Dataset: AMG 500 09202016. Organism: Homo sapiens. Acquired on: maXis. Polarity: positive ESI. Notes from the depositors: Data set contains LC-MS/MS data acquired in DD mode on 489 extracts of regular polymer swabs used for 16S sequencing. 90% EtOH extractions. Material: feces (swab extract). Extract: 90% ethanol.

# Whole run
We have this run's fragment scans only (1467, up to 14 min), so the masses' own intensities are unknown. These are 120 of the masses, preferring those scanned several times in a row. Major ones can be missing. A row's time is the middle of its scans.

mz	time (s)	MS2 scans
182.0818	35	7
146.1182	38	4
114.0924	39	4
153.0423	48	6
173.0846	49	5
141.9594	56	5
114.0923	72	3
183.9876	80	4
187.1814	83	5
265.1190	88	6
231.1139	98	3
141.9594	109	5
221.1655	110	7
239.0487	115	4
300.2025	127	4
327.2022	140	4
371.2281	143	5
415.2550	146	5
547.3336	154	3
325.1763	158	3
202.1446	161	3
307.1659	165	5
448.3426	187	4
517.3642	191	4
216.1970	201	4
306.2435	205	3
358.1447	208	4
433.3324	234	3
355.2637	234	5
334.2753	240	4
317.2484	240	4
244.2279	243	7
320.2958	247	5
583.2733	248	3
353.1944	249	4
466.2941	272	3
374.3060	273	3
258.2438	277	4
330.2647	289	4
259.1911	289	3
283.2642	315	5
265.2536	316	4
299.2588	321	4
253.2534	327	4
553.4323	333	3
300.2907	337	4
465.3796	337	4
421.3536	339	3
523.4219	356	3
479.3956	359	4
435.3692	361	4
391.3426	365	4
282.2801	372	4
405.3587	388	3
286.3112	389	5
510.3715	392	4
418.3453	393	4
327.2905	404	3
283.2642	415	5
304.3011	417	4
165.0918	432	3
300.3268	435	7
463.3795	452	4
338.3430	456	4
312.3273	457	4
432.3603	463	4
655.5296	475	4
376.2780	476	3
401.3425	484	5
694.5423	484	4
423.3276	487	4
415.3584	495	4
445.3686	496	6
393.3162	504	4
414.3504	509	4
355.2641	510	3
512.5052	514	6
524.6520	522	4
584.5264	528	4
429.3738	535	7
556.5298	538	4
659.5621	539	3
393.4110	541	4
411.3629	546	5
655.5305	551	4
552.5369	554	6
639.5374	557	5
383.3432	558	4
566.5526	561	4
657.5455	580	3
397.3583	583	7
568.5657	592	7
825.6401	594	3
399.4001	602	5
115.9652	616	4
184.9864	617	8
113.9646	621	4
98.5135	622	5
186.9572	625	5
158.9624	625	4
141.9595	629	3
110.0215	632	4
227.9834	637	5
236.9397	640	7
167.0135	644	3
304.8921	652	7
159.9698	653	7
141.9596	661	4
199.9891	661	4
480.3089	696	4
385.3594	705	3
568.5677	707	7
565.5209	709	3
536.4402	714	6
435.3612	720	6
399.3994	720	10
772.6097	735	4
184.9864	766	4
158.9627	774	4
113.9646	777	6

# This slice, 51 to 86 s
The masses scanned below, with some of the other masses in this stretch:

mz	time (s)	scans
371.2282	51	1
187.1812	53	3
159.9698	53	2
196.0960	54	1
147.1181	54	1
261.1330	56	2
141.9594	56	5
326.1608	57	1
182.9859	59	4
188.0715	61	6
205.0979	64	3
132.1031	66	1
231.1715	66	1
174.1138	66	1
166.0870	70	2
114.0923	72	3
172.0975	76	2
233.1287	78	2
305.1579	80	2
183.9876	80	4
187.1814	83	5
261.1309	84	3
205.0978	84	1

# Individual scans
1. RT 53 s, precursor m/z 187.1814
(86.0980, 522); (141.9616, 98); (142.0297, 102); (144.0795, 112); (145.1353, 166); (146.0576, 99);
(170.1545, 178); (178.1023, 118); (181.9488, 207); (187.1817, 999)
Ion formula C10H23N2O+; adduct and structure open. A better scan would help confirm this.

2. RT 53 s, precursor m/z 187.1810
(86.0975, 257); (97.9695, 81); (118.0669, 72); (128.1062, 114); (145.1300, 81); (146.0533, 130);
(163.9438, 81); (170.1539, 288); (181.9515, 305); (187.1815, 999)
Best ion formula, uncertain: C10H23N2O+.

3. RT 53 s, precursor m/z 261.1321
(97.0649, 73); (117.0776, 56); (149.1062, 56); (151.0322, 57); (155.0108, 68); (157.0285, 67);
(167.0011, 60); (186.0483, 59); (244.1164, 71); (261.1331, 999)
Best ion formula, uncertain: C10H22NaO6+. This ion alone may not settle the call.

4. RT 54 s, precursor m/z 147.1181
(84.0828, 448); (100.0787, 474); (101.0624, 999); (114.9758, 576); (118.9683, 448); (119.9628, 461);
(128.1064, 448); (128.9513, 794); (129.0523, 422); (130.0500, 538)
No annotation.

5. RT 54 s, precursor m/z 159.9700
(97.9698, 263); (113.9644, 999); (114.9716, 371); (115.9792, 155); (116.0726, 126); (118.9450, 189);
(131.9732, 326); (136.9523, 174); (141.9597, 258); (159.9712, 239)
Reads as inorganic or metal-containing ion. (p = 0.65)

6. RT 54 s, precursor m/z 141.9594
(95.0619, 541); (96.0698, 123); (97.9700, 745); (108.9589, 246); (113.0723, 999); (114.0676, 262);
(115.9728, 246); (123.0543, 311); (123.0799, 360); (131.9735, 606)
Losses from the precursor: CO2 to 97.9700.

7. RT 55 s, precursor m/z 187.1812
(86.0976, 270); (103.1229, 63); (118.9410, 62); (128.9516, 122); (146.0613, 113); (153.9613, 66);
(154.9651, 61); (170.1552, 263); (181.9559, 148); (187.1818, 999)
C10H23N2O+; most likely C10H22N2O as [M+H]+. No structure assigned.

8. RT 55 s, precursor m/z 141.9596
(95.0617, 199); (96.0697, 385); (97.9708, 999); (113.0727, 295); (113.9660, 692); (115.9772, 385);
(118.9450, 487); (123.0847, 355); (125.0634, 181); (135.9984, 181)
Reads as inorganic or metal-containing ion. A better scan would help confirm this. (p = 0.77)

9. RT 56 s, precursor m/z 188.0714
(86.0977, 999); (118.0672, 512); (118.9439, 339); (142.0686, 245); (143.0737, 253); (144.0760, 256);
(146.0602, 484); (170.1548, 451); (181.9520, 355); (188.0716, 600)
Best ion formula, uncertain: C11H10NO2+.

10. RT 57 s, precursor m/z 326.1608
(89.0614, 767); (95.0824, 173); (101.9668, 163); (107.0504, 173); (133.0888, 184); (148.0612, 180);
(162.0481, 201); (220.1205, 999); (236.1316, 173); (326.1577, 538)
Low-mass fragments fit 107.0504 C7H7O+.

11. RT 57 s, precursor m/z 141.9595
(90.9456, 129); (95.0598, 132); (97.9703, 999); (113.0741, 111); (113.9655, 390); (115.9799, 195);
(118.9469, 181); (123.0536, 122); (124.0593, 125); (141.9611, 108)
Reads as inorganic or metal-containing ion. (p = 0.80)

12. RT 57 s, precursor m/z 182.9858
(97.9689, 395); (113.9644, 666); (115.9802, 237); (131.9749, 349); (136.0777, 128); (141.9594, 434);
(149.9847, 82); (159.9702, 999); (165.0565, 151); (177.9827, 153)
Reads as inorganic or metal-containing ion. (p = 0.80)

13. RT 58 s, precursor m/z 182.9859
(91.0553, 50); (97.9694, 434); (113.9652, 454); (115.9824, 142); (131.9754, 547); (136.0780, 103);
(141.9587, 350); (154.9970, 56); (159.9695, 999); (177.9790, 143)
Reads as inorganic or metal-containing ion. (p = 0.80)

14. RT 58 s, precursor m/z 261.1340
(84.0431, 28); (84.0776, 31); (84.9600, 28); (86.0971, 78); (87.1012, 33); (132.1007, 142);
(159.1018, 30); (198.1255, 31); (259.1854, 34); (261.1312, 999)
Low-mass fragments fit 86.0971 C5H12N+. Often a marker: 86.0971 (leucine or isoleucine immonium); isomers are possible.

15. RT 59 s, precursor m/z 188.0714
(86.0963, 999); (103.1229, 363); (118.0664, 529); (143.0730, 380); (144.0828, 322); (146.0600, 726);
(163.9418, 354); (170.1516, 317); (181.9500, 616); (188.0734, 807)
Ion formula C11H10NO2+; adduct and structure open.

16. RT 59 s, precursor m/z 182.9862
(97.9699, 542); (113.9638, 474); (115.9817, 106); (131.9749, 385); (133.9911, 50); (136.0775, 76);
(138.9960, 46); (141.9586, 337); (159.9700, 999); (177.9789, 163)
Reads as inorganic or metal-containing ion. (p = 0.80)

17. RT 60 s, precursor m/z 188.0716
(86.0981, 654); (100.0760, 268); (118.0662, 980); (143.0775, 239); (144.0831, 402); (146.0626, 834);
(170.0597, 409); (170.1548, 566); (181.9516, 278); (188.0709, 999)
Ion formula C11H10NO2+; adduct and structure open.

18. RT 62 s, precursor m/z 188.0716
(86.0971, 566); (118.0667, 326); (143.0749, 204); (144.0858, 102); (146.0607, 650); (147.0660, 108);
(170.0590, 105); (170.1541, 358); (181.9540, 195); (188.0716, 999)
Ion formula C11H10NO2+; adduct and structure open.

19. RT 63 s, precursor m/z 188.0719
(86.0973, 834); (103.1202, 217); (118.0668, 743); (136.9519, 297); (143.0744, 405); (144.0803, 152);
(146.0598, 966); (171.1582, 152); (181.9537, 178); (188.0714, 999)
Best ion formula, uncertain: C11H10NO2+.

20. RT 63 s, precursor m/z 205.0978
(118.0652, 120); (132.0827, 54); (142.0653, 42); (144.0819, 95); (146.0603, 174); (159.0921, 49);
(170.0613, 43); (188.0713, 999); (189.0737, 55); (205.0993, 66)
C11H12N2O2, seen as [M+H]+. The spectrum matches Tryptophan, C(N)(Cc1c[nH]c2ccccc12)C(=O)O (MSI level 2). The isomer O=C(O)CNCc1c[nH]c2ccccc12 fits about as well. (Organoheterocyclic compounds / Indoles and derivatives).
Peaks: 118.0652 C8H8N+ (C3H5NO2 lost) | 142.0653 C10H8N+ (CH5NO2 lost) | 144.0819 C10H10N+ (CH3NO2 lost) | 146.0603 C9H8NO+ (C2H5NO lost) | 159.0921 C10H11N2+ (CH2O2 lost) | 170.0613 C11H8NO+ (H2O + NH3 lost) | 188.0713 C11H10NO2+ (NH3 lost) | 205.0993 precursor

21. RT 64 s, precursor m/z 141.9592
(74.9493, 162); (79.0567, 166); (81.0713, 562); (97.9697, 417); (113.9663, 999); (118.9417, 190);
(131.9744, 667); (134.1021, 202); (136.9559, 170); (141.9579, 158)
Reads as inorganic or metal-containing ion. (p = 0.80)

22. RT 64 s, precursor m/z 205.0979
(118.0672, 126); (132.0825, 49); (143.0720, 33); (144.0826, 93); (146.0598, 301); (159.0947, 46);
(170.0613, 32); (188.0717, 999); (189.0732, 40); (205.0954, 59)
Tryptophan, C11H12N2O2, [M+H]+, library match (level 2). SMILES NC(Cc1c[nH]c2ccccc12)C(=O)O The isomer O=C(O)CNCc1c[nH]c2ccccc12 fits about as well. Class: Organoheterocyclic compounds > Indoles and derivatives.
Peaks: 132.0825 C9H10N+ (C2H3NO2 lost) | 144.0826 C10H10N+ (CH3NO2 lost) | 170.0613 C11H8NO+ (H2O + NH3 lost) | 188.0717 C11H10NO2+ (NH3 lost)

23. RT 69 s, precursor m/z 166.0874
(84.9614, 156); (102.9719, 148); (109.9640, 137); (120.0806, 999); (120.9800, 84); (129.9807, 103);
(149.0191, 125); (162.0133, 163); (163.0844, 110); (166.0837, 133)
C9H12NO2+; most likely C9H11NO2 as [M+H]+. No structure assigned. A better scan would help confirm this. (p = 0.87).
Peaks: 120.0806 C8H10N+ (CH2O2 lost)

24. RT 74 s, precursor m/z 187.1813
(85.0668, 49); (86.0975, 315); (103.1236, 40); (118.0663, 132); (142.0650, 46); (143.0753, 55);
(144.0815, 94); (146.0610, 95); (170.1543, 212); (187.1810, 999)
C10H23N2O+; most likely C10H22N2O as [M+H]+. No structure assigned. A better scan would help confirm this. (p = 0.89).
Peaks: 86.0975 C5H12N+ | 103.1236 C5H15N2+ (C5H8O lost) | 170.1543 C10H20NO+ (NH3 lost) | 187.1810 precursor

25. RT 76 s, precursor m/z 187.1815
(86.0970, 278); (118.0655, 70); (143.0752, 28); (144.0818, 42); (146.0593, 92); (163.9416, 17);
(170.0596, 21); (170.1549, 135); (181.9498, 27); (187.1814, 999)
C10H23N2O+; most likely C10H22N2O as [M+H]+. No structure assigned. A better scan would help confirm this. (p = 0.88).
Peaks: 86.0970 C5H12N+ | 170.1549 C10H20NO+ (NH3 lost) | 187.1814 precursor

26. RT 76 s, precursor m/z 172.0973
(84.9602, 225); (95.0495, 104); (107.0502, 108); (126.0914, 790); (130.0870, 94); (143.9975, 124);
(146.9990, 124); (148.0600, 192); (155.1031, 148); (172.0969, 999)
C8H14NO3+; most likely C8H13NO3 as [M+H]+. No structure assigned. (p = 0.87).
Candidates for C8H13NO3 [M+H]+, with the chance of each: Levetiracetam acid, CCC(C(=O)O)N1CCCC1=O (30%) | none of these (70%)
Peaks: 95.0495 C6H7O+ (C2H7NO2 lost) | 107.0502 C7H7O+ | 126.0914 C7H12NO+ (CH2O2 lost) | 130.0870 C6H12NO2+ (C2H2O lost) | 172.0969 precursor

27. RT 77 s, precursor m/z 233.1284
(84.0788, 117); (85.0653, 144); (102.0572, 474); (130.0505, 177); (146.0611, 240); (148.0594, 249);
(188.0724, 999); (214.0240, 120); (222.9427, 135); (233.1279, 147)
C13H17N2O2+; most likely C13H16N2O2 as [M+H]+. No structure assigned. Much of the strong signal is not assigned to this ion.

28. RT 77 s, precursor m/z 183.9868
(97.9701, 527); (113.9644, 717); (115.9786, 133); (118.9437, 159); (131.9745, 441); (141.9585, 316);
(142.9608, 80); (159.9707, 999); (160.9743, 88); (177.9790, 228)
Reads as inorganic or metal-containing ion. (p = 0.80)

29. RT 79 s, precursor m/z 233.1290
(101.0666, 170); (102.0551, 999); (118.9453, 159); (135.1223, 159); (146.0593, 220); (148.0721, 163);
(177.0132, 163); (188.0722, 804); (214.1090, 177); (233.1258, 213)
C13H17N2O2+; most likely C13H16N2O2 as [M+H]+. No structure assigned.

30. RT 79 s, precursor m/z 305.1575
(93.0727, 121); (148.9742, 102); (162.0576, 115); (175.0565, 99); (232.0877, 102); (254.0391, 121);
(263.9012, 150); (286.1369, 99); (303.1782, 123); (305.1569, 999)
Best ion formula, uncertain: C12H26NaO7+. This ion alone may not settle the call.

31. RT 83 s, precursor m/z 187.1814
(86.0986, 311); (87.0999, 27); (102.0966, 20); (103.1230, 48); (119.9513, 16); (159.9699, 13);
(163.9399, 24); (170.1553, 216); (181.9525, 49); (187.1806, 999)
Ion formula C10H23N2O+; adduct and structure open. A better scan would help confirm this.

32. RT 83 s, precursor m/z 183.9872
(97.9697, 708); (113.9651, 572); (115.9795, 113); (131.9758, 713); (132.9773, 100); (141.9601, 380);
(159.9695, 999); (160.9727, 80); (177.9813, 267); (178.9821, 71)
Reads as inorganic or metal-containing ion. (p = 0.80)

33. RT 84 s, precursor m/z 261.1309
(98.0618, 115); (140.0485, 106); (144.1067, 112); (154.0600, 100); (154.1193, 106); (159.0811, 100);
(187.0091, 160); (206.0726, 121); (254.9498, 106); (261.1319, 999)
Best ion formula, uncertain: C10H22NaO6+. This ion alone may not settle the call.

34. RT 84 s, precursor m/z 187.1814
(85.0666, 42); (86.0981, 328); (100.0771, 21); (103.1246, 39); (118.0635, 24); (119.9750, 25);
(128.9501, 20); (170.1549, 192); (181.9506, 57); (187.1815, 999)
Ion formula C10H23N2O+; adduct and structure open. A better scan would help confirm this.

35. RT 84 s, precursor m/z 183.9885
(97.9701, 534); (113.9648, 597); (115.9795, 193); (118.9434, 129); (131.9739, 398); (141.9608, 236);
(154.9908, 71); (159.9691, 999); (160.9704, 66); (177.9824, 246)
Reads as inorganic or metal-containing ion. (p = 0.80)

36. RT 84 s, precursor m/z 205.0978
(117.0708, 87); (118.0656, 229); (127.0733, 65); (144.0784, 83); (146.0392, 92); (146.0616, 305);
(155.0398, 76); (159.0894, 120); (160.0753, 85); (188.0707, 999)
[M+H]+ of C11H12N2O2, probably Tryptophan, NC(Cc1c[nH]c2ccccc12)C(=O)O. (p = 0.79). Likely class: Indoles and derivatives. A better scan would help confirm this.
Candidates for C11H12N2O2 [M+H]+, with the chance of each: Tryptophan, NC(Cc1c[nH]c2ccccc12)C(=O)O (79%) | none of these (21%)
Peaks: 117.0708 C9H9+ (C2H4N2O2 lost) | 118.0656 C8H8N+ (piece *c1c[nH]c2ccccc12) | 146.0616 C9H8NO+ (C2H5NO lost) | 188.0707 C11H10NO2+ (NH3 lost)

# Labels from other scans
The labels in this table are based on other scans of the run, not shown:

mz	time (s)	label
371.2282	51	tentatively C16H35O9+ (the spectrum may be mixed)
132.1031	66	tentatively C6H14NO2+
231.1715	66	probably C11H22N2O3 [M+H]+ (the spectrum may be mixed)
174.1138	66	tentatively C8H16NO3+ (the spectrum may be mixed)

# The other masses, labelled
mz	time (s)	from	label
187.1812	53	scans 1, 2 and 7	probably C10H22N2O [M+H]+
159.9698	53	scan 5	probably an inorganic or metal-containing ion
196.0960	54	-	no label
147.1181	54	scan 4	no label
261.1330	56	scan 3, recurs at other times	tentatively C10H22NaO6+ (perhaps background, or a peak's tail)
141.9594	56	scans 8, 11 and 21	probably an inorganic or metal-containing ion
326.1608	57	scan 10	no label
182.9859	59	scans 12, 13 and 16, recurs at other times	probably an inorganic or metal-containing ion (perhaps background, or a peak's tail)
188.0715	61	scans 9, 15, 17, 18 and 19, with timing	probably [M+H-NH3]+ of the molecule that gives 205.0979 (putatively Tryptophan or an isomer)
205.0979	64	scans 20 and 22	putatively Tryptophan or an isomer, C11H12N2O2 [M+H]+
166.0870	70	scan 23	probably C9H11NO2 [M+H]+
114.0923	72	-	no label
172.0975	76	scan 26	probably C8H13NO3 [M+H]+
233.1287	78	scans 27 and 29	probably C13H16N2O2 [M+H]+ (the spectrum may be mixed)
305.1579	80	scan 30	tentatively C12H26NaO7+
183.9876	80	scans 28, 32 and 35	probably an inorganic or metal-containing ion
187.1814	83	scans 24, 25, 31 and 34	probably C10H22N2O [M+H]+
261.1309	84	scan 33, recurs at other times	tentatively C10H22NaO6+ (perhaps background, or a peak's tail)
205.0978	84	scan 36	likely Tryptophan, C11H12N2O2 [M+H]+

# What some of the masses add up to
- At 64 s, 2 masses probably come from one molecule, putatively Tryptophan or an isomer (C11H12N2O2): 205.0979 [M+H]+ and 188.0715 [M+H-NH3]+.